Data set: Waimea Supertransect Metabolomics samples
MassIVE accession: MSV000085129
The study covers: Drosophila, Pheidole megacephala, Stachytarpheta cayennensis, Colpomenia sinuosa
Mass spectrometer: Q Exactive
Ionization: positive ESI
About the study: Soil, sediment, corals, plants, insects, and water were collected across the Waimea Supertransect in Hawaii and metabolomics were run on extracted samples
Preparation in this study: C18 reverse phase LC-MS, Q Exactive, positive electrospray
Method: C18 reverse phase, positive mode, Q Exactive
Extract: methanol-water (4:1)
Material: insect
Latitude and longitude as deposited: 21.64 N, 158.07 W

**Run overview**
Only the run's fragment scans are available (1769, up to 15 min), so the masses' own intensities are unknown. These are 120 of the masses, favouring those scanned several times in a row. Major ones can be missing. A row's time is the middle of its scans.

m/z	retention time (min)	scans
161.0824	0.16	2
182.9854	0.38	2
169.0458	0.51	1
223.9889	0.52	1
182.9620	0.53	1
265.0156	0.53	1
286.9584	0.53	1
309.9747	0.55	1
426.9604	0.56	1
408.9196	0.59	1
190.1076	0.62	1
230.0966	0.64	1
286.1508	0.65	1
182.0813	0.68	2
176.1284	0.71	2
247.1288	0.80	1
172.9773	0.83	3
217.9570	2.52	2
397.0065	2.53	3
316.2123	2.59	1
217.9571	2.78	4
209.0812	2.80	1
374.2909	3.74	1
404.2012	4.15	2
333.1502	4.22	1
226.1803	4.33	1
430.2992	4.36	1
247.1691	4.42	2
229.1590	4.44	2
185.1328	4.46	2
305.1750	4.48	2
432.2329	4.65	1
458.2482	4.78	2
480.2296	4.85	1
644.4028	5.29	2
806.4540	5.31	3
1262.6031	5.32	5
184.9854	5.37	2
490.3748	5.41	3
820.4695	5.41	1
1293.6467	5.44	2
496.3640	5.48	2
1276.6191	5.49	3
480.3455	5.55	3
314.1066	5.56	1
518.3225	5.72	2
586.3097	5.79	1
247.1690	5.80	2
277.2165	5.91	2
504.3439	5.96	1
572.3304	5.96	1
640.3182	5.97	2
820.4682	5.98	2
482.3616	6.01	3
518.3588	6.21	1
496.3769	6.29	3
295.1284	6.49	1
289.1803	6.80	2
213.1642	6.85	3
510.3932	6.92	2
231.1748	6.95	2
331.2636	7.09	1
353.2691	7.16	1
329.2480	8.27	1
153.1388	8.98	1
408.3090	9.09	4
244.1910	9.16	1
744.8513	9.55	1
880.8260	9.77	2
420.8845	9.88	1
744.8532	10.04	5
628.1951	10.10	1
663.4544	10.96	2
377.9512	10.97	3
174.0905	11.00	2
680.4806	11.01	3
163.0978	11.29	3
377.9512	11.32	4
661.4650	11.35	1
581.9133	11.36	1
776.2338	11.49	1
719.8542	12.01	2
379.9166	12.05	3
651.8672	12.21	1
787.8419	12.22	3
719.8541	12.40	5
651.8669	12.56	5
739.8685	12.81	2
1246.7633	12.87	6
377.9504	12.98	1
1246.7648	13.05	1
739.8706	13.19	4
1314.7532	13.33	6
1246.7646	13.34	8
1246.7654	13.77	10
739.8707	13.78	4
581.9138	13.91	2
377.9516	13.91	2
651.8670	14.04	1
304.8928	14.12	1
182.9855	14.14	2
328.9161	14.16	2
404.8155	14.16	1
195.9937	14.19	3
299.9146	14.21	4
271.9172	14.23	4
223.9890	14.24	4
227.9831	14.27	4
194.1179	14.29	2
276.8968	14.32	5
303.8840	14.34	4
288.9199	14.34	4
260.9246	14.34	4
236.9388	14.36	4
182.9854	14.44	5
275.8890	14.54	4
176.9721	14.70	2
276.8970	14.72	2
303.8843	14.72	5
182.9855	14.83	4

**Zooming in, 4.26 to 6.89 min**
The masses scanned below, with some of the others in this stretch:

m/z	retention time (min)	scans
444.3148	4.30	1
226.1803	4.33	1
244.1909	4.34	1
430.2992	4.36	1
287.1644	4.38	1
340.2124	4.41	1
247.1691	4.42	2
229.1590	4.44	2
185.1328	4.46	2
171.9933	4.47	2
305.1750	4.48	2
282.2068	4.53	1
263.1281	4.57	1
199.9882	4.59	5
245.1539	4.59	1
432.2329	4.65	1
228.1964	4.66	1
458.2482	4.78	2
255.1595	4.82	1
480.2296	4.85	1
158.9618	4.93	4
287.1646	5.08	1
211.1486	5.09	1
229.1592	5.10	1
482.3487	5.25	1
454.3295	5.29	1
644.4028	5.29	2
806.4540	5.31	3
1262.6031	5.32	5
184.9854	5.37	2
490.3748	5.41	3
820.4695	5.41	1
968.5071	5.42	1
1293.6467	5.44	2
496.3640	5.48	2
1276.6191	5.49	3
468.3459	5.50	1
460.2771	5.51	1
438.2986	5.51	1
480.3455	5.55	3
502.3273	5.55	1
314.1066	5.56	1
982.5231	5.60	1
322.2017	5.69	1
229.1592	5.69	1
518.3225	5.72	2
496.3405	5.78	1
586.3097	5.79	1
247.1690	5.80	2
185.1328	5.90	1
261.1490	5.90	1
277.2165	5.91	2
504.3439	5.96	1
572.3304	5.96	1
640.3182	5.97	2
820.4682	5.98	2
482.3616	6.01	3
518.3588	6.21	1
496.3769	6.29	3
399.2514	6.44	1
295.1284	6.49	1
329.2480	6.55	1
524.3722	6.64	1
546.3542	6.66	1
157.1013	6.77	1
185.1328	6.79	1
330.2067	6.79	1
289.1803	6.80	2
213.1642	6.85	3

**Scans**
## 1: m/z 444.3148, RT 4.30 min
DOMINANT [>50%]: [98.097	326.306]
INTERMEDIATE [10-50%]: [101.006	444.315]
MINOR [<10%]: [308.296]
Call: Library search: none. Candidate ion formulas, none certain: C24H46NO4S+ 0.72. If right, neutral C24H45NO4S, [M+H]+. Under C24H46NO4S+: peaks explained: 326.306 C20H40NO2+, 308.296 C20H38NO+, 101.006 C4H5OS+, 98.097 C6H12N+.

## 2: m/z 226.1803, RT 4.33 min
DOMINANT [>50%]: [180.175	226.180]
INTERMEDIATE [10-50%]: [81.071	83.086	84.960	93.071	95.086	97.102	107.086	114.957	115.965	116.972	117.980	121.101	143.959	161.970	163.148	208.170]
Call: Tentative composition C13H24NO2+. (p = 0.81).
Peaks: m/z 81.071 C6H9+; m/z 83.086 C6H11+; m/z 93.071 C7H9+; m/z 95.086 C7H11+; m/z 97.102 C7H13+; m/z 107.086 C8H11+; m/z 121.101 C9H13+; m/z 163.148 C12H19+ loss of CH5NO2; m/z 180.175 C12H22N+ loss of CH2O2; m/z 208.170 C13H22NO+ loss of H2O; m/z 226.180 precursor
Candidates for C13H25NO3 [M+H-H2O]+, with the chance of each: 0.11 13-amino-13-oxotridecanoic acid, NC(=O)CCCCCCCCCCCC(=O)O (in silico); 0.89 other

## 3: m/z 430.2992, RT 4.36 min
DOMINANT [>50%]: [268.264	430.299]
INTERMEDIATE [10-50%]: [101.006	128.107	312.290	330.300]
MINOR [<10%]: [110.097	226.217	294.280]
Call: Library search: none. Candidate ion formulas, none certain: C23H44NO4S+ 0.82. If right, neutral C23H43NO4S, [M+H]+. Under C23H44NO4S+: assigned ions: 330.300 C19H40NO3+, 312.290 C19H38NO2+, 294.280 C19H36NO+, 268.264 C17H34NO+, 226.217 C14H28NO+, 128.107 C7H14NO+, 110.097 C7H12N+, 101.006 C4H5OS+.

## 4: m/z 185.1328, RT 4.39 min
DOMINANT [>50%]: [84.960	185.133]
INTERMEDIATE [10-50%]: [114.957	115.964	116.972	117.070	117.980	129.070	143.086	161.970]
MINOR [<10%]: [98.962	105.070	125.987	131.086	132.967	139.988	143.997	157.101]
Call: Ion formula C14H17+; adduct and structure open. Possibly formed in the source. Much of the strong signal is not assigned to this ion.

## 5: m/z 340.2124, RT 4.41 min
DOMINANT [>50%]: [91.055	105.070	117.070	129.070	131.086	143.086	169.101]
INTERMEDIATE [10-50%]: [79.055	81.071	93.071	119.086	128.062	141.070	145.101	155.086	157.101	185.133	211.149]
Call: C18H30NO5+; most likely C18H26O5 as [M+NH4]+. No structure assigned. (p = 0.95).
Peaks: m/z 79.055 C6H7+; m/z 81.071 C6H9+; m/z 91.055 C7H7+; m/z 93.071 C7H9+; m/z 105.070 C8H9+; m/z 117.070 C9H9+; m/z 119.086 C9H11+; m/z 128.062 C10H8+•; m/z 129.070 C10H9+; m/z 131.086 C10H11+; m/z 141.070 C11H9+; m/z 143.086 C11H11+; m/z 145.101 C11H13+; m/z 155.086 C12H11+; m/z 157.101 C12H13+; m/z 169.101 C13H13+; m/z 185.133 C14H17+; m/z 211.149 C16H19+

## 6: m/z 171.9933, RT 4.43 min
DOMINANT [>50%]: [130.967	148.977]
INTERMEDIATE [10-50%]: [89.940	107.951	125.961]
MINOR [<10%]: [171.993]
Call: Likely inorganic or metal-containing ion. (p = 0.80)

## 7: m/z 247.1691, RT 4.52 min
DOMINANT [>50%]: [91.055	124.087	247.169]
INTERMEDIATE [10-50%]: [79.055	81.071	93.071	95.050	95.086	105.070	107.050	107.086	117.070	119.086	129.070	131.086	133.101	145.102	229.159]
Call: Ion formula C16H23O2+; adduct and structure open. (p = 0.99).
Peaks: m/z 79.055 C6H7+; m/z 81.071 C6H9+; m/z 91.055 C7H7+; m/z 93.071 C7H9+; m/z 95.050 C6H7O+; m/z 95.086 C7H11+; m/z 105.070 C8H9+; m/z 107.050 C7H7O+; m/z 107.086 C8H11+; m/z 117.070 C9H9+; m/z 119.086 C9H11+; m/z 129.070 C10H9+; m/z 131.086 C10H11+; m/z 133.101 C10H13+; m/z 145.102 C11H13+; m/z 229.159 C16H21O+ loss of H2O; m/z 247.169 precursor

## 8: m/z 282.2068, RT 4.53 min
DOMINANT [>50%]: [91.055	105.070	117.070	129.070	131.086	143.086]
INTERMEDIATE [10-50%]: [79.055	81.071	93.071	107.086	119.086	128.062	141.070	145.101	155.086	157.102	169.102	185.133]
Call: C16H28NO3+; most likely C16H24O3 as [M+NH4]+. No structure assigned. (p = 0.70).
Peaks: m/z 79.055 C6H7+; m/z 81.071 C6H9+; m/z 91.055 C7H7+; m/z 93.071 C7H9+; m/z 105.070 C8H9+; m/z 107.086 C8H11+; m/z 117.070 C9H9+; m/z 119.086 C9H11+; m/z 128.062 C10H8+•; m/z 129.070 C10H9+; m/z 131.086 C10H11+; m/z 141.070 C11H9+; m/z 143.086 C11H11+; m/z 145.101 C11H13+; m/z 155.086 C12H11+; m/z 169.102 C13H13+; m/z 185.133 C14H17+

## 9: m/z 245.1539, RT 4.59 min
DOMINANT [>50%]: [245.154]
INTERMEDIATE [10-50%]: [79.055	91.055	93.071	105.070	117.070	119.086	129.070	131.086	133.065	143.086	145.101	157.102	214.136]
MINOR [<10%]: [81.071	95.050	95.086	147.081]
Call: Ion formula C16H21O2+; adduct and structure open. (p = 0.98).
Peaks: m/z 79.055 C6H7+; m/z 81.071 C6H9+; m/z 91.055 C7H7+; m/z 93.071 C7H9+; m/z 95.050 C6H7O+; m/z 95.086 C7H11+; m/z 105.070 C8H9+; m/z 117.070 C9H9+; m/z 119.086 C9H11+; m/z 129.070 C10H9+; m/z 131.086 C10H11+; m/z 133.065 C9H9O+; m/z 143.086 C11H11+; m/z 145.101 C11H13+; m/z 147.081 C10H11O+ loss of C6H10O; m/z 157.102 C12H13+ loss of C4H8O2; m/z 214.136 C15H18O+•; m/z 245.154 precursor

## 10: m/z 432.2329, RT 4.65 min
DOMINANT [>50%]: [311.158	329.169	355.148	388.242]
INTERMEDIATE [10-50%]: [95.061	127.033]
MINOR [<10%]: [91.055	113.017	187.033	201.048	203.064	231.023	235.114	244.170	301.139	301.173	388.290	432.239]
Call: Tentative composition C23H34N3O3S+. A better scan would help confirm this. (p = 0.63).
Peaks: m/z 91.055 C7H7+; m/z 95.061 C5H7N2+; m/z 113.017 C4H5N2S+; m/z 127.033 C5H7N2S+; m/z 187.033 C10H7N2S+; m/z 201.048 C11H9N2S+; m/z 203.064 C11H11N2S+; m/z 231.023 C11H7N2O2S+; m/z 244.170 C16H22NO+; m/z 301.139 C17H21N2OS+; m/z 311.158 C19H23N2S+; m/z 329.169 C19H25N2OS+; m/z 355.148 C20H23N2O2S+; m/z 388.242 C22H34N3OS+ loss of CO2

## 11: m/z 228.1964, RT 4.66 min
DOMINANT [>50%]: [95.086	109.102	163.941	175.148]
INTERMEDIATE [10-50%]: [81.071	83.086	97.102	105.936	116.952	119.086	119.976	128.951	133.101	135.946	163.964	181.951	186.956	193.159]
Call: Ion formula C13H26NO2+; adduct and structure open. (p = 1.00).
Peaks: m/z 81.071 C6H9+; m/z 83.086 C6H11+; m/z 95.086 C7H11+; m/z 97.102 C7H13+; m/z 109.102 C8H13+; m/z 119.086 C9H11+; m/z 133.101 C10H13+; m/z 175.148 C13H19+ loss of 2 H2O + NH3; m/z 193.159 C13H21O+ loss of H2O + NH3

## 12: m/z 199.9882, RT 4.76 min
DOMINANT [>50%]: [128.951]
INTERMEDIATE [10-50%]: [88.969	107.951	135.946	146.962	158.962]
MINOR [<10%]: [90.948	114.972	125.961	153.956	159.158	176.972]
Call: Likely inorganic or metal-containing ion. (p = 0.80)

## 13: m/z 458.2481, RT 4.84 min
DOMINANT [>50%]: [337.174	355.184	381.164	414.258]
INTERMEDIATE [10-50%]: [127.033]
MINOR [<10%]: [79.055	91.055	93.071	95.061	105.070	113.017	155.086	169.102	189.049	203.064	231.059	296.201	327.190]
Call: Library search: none. Candidate ion formulas, none certain: C25H36N3O3S+ 0.63. If right, neutral C25H35N3O3S, [M+H]+. Under C25H36N3O3S+: peaks explained: 414.258 C24H36N3OS+, 381.164 C22H25N2O2S+, 355.184 C21H27N2OS+, 337.174 C21H25N2S+, 327.190 C20H27N2S+, 231.059 C12H11N2OS+, 203.064 C11H11N2S+, 189.049 C10H9N2S+, 169.102 C13H13+, 155.086 C12H11+, 127.033 C5H7N2S+, 113.017 C4H5N2S+, 105.070 C8H9+, 95.061 C5H7N2+, 93.071 C7H9+, 91.055 C7H7+, 79.055 C6H7+.

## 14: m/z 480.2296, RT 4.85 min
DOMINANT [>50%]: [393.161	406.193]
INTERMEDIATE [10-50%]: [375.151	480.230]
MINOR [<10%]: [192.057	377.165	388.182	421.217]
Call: Tentative composition C23H36NaO9+. The selected precursor is its M+1 isotope peak.

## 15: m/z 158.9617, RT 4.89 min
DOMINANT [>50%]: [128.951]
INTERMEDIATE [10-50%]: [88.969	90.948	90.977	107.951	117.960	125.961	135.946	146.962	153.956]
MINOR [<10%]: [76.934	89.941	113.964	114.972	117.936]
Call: Likely salt cluster ion. (p = 0.80)

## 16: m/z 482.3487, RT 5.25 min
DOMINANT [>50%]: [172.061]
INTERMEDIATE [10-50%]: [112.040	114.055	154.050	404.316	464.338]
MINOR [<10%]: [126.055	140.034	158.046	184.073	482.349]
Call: Tentative composition C27H48NO6+. (p = 0.67).
Peaks: m/z 112.040 C5H6NO2+; m/z 114.055 C5H8NO2+; m/z 126.055 C6H8NO2+; m/z 140.034 C6H6NO3+; m/z 154.050 C7H8NO3+; m/z 158.046 C6H8NO4+; m/z 172.061 C7H10NO4+; m/z 404.316 C25H42NO3+ loss of C2H6O3; m/z 464.338 C27H46NO5+ loss of H2O; m/z 482.349 precursor

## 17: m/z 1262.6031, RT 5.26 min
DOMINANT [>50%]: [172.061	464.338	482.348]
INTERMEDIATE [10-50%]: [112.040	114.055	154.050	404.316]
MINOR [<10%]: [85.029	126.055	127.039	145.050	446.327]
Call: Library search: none. Formula: undetermined.

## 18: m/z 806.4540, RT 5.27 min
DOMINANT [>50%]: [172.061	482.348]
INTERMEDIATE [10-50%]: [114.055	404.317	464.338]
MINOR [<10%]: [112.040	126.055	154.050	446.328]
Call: Tentative composition C39H68NO16+. (p = 0.82).
Peaks: m/z 112.040 C5H6NO2+; m/z 114.055 C5H8NO2+; m/z 126.055 C6H8NO2+; m/z 154.050 C7H8NO3+; m/z 172.061 C7H10NO4+; m/z 404.317 C25H42NO3+; m/z 446.328 C27H44NO4+; m/z 464.338 C27H46NO5+; m/z 482.348 C27H48NO6+

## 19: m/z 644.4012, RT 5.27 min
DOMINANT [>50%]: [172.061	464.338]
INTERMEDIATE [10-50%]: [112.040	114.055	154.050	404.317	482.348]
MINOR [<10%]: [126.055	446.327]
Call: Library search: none. Formula: undetermined. Neutral losses: C6H10O5 to 482.348, C6H12O6 to 464.338.

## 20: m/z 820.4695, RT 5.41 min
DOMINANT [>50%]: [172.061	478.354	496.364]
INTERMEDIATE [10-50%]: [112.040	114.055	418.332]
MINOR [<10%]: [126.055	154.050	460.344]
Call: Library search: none. Formula: undetermined. Neutral losses: C12H20O10 to 496.364.

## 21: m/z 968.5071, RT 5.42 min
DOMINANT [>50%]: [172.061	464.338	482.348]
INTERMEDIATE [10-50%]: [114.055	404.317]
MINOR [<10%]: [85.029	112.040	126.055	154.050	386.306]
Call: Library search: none. Formula: undetermined.

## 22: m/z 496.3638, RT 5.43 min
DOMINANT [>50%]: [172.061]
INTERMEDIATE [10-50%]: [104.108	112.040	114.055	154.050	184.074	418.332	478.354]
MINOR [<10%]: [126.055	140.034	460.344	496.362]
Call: Ion formula C28H50NO6+; adduct and structure open. (p = 0.92).
Peaks: m/z 104.108 C5H14NO+; m/z 112.040 C5H6NO2+; m/z 114.055 C5H8NO2+; m/z 126.055 C6H8NO2+; m/z 140.034 C6H6NO3+; m/z 154.050 C7H8NO3+; m/z 172.061 C7H10NO4+; m/z 418.332 C26H44NO3+ loss of C2H6O3; m/z 460.344 C28H46NO4+ loss of 2 H2O; m/z 478.354 C28H48NO5+ loss of H2O; m/z 496.362 precursor

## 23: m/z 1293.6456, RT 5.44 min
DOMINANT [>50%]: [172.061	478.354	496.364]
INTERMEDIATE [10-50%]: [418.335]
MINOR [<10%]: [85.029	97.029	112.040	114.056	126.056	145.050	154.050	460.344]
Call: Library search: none. Formula: undetermined.

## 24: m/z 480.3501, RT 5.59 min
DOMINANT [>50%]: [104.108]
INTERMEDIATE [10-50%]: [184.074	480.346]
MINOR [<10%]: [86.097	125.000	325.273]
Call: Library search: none. Formula: undetermined.

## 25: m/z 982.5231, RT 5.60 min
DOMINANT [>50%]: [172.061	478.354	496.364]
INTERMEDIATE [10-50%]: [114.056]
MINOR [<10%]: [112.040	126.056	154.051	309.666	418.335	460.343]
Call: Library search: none. Formula: undetermined.

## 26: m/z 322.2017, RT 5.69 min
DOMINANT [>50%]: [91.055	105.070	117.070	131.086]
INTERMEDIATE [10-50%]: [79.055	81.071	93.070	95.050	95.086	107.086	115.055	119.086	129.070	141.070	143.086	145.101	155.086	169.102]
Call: Ion formula C18H28NO4+; adduct and structure open. (p = 0.99).
Peaks: m/z 79.055 C6H7+; m/z 81.071 C6H9+; m/z 91.055 C7H7+; m/z 93.070 C7H9+; m/z 95.050 C6H7O+; m/z 95.086 C7H11+; m/z 105.070 C8H9+; m/z 107.086 C8H11+; m/z 115.055 C9H7+; m/z 117.070 C9H9+; m/z 119.086 C9H11+; m/z 129.070 C10H9+; m/z 131.086 C10H11+; m/z 141.070 C11H9+; m/z 143.086 C11H11+; m/z 145.101 C11H13+; m/z 155.086 C12H11+; m/z 169.102 C13H13+

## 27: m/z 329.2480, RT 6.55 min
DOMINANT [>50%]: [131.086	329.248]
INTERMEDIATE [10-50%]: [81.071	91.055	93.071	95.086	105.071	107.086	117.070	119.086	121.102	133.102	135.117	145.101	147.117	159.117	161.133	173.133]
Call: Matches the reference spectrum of FA 22:6: C22H32O2, ion [M+H]+. Compound class: fatty acid.
Peaks: m/z 81.071 C6H9+; m/z 91.055 C7H7+; m/z 93.071 C7H9+; m/z 95.086 C7H11+; m/z 105.071 C8H9+; m/z 107.086 C8H11+; m/z 117.070 C9H9+; m/z 119.086 C9H11+; m/z 121.102 C9H13+; m/z 131.086 C10H11+; m/z 133.102 C10H13+; m/z 135.117 C10H15+; m/z 145.101 C11H13+; m/z 147.117 C11H15+; m/z 159.117 C12H15+; m/z 161.133 C12H17+; m/z 173.133 C13H17+; m/z 329.248 precursor

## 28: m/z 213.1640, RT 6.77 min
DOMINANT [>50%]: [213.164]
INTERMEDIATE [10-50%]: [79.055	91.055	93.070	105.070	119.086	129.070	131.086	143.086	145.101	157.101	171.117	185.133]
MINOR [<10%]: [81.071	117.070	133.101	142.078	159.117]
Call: Ion formula C16H21+; adduct and structure open. (p = 1.00).
Peaks: m/z 79.055 C6H7+; m/z 81.071 C6H9+; m/z 91.055 C7H7+; m/z 93.070 C7H9+; m/z 105.070 C8H9+; m/z 117.070 C9H9+ loss of C7H12; m/z 119.086 C9H11+ loss of C7H10; m/z 129.070 C10H9+ loss of C6H12; m/z 131.086 C10H11+ loss of C6H10; m/z 133.101 C10H13+ loss of C6H8; m/z 142.078 C11H10+•; m/z 143.086 C11H11+ loss of C5H10; m/z 145.101 C11H13+ loss of C5H8; m/z 157.101 C12H13+ loss of C4H8; m/z 159.117 C12H15+ loss of C4H6; m/z 171.117 C13H15+ loss of C3H6; m/z 185.133 C14H17+ loss of C2H4; m/z 213.164 precursor

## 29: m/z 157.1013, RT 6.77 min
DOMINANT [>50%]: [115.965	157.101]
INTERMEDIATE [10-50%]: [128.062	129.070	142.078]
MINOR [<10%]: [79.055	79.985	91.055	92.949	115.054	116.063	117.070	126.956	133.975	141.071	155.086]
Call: Ion formula C12H13+; adduct and structure open. (p = 1.00).
Peaks: m/z 79.055 C6H7+ loss of C6H6; m/z 91.055 C7H7+ loss of C5H6; m/z 115.054 C9H7+ loss of C3H6; m/z 117.070 C9H9+ loss of C3H4; m/z 128.062 C10H8+•; m/z 129.070 C10H9+ loss of C2H4; m/z 141.071 C11H9+ loss of CH4; m/z 142.078 C11H10+•; m/z 157.101 precursor

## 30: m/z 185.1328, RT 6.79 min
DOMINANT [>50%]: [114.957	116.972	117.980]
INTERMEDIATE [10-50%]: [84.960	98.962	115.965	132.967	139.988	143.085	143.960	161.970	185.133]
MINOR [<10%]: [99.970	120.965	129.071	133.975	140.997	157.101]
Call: Tentative composition C14H17+. The call may need more than this one scan. Much of the strong signal is not assigned to this ion.

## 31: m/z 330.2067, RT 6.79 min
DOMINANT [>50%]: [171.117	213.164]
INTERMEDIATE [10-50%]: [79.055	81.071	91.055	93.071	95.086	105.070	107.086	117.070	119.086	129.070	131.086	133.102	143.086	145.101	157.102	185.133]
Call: Ion formula C20H28NO3+; adduct and structure open. (p = 0.92).
Peaks: m/z 79.055 C6H7+; m/z 81.071 C6H9+; m/z 91.055 C7H7+; m/z 93.071 C7H9+; m/z 95.086 C7H11+; m/z 105.070 C8H9+; m/z 107.086 C8H11+; m/z 117.070 C9H9+; m/z 119.086 C9H11+; m/z 129.070 C10H9+; m/z 131.086 C10H11+; m/z 133.102 C10H13+; m/z 143.086 C11H11+; m/z 145.101 C11H13+; m/z 157.102 C12H13+; m/z 171.117 C13H15+; m/z 185.133 C14H17+; m/z 213.164 C16H21+

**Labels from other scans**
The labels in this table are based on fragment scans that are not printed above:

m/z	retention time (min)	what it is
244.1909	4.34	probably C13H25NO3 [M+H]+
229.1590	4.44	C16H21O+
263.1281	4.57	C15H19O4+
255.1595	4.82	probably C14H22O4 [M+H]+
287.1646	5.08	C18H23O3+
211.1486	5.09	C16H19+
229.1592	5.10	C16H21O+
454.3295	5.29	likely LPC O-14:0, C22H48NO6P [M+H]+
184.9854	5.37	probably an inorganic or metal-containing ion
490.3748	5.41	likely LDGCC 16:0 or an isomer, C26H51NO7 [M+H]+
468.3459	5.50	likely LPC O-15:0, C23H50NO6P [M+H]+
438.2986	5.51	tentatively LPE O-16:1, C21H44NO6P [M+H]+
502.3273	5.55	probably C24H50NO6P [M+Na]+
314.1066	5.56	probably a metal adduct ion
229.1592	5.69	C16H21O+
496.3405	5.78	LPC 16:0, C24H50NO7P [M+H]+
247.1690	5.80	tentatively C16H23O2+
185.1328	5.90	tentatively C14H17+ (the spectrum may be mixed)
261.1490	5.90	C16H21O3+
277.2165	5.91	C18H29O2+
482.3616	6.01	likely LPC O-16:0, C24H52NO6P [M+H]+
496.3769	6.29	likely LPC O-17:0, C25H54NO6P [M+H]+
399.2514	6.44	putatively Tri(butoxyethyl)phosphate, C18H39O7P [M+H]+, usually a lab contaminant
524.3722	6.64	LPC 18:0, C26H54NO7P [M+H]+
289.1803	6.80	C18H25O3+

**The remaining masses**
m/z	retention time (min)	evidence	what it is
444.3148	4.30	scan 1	no label
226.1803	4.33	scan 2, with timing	probably [M+H-H2O]+ of the molecule that gives 244.1909 (C13H25NO3)
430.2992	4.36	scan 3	no label
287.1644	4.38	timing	probably [M+H-2H2O]+ of the molecule that gives 340.2124 (C18H26O5)
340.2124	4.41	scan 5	probably C18H26O5 [M+NH4]+
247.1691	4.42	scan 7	C16H23O2+
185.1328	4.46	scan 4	probably C14H17+ (the spectrum may be mixed)
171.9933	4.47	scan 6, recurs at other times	probably an inorganic or metal-containing ion (perhaps background, or a peak's tail)
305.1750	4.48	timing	probably [M+H-H2O]+ of the molecule that gives 340.2124 (C18H26O5)
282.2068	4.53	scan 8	probably C16H24O3 [M+NH4]+
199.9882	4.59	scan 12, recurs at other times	probably an inorganic or metal-containing ion (perhaps background, or a peak's tail)
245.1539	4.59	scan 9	C16H21O2+
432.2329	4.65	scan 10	tentatively C23H34N3O3S+
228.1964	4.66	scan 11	C13H26NO2+
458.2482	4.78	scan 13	no label
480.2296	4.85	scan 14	perhaps an isotope peak of C23H36NaO9+
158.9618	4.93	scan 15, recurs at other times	probably a salt cluster ion (perhaps background, or a peak's tail)
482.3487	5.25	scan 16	tentatively C27H48NO6+
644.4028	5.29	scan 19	no label
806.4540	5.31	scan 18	tentatively C39H68NO16+
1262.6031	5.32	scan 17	no label
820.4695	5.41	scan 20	no label
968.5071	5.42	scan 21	no label
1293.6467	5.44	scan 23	no label
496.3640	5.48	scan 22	C28H50NO6+
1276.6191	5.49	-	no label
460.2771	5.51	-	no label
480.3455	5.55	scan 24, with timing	probably [M+H]+ of the molecule that gives 502.3273 (C24H50NO6P)
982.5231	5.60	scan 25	no label
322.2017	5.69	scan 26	C18H28NO4+
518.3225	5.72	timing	probably [M+Na]+ of the molecule that gives 496.3405 (LPC 16:0)
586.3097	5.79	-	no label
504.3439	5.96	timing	probably [M+Na]+ of the molecule that gives 482.3616 (likely LPC O-16:0)
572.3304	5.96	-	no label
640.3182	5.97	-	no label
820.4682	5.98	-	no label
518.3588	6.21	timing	probably [M+Na]+ of the molecule that gives 496.3769 (likely LPC O-17:0)
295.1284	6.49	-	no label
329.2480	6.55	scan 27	putatively FA 22:6, C22H32O2 [M+H]+
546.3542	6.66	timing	probably [M+Na]+ of the molecule that gives 524.3722 (LPC 18:0)
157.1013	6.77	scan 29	C12H13+
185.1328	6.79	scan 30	tentatively C14H17+ (the spectrum may be mixed)
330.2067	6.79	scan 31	C20H28NO3+
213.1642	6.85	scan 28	C16H21+

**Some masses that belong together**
- At 4.34 min, 2 masses probably come from one molecule, C13H25NO3: 244.1909 [M+H]+ and 226.1803 [M+H-H2O]+.
- At 4.41 min, 3 masses probably come from one molecule, C18H26O5: 340.2124 [M+NH4]+, 305.1750 [M+H-H2O]+ and 287.1644 [M+H-2H2O]+.
- At 5.55 min, 2 masses probably come from one molecule, C24H50NO6P: 502.3273 [M+Na]+ and 480.3455 [M+H]+.
- At 5.78 min, 2 masses probably come from one molecule, LPC 16:0 (C24H50NO7P): 496.3405 [M+H]+ and 518.3225 [M+Na]+.
- At 6.01 min, 2 masses probably come from one molecule, likely LPC O-16:0 (C24H52NO6P): 482.3616 [M+H]+ and 504.3439 [M+Na]+.
- At 6.29 min, 2 masses probably come from one molecule, likely LPC O-17:0 (C25H54NO6P): 496.3769 [M+H]+ and 518.3588 [M+Na]+.
- At 6.64 min, 2 masses probably come from one molecule, LPC 18:0 (C26H54NO7P): 524.3722 [M+H]+ and 546.3542 [M+Na]+.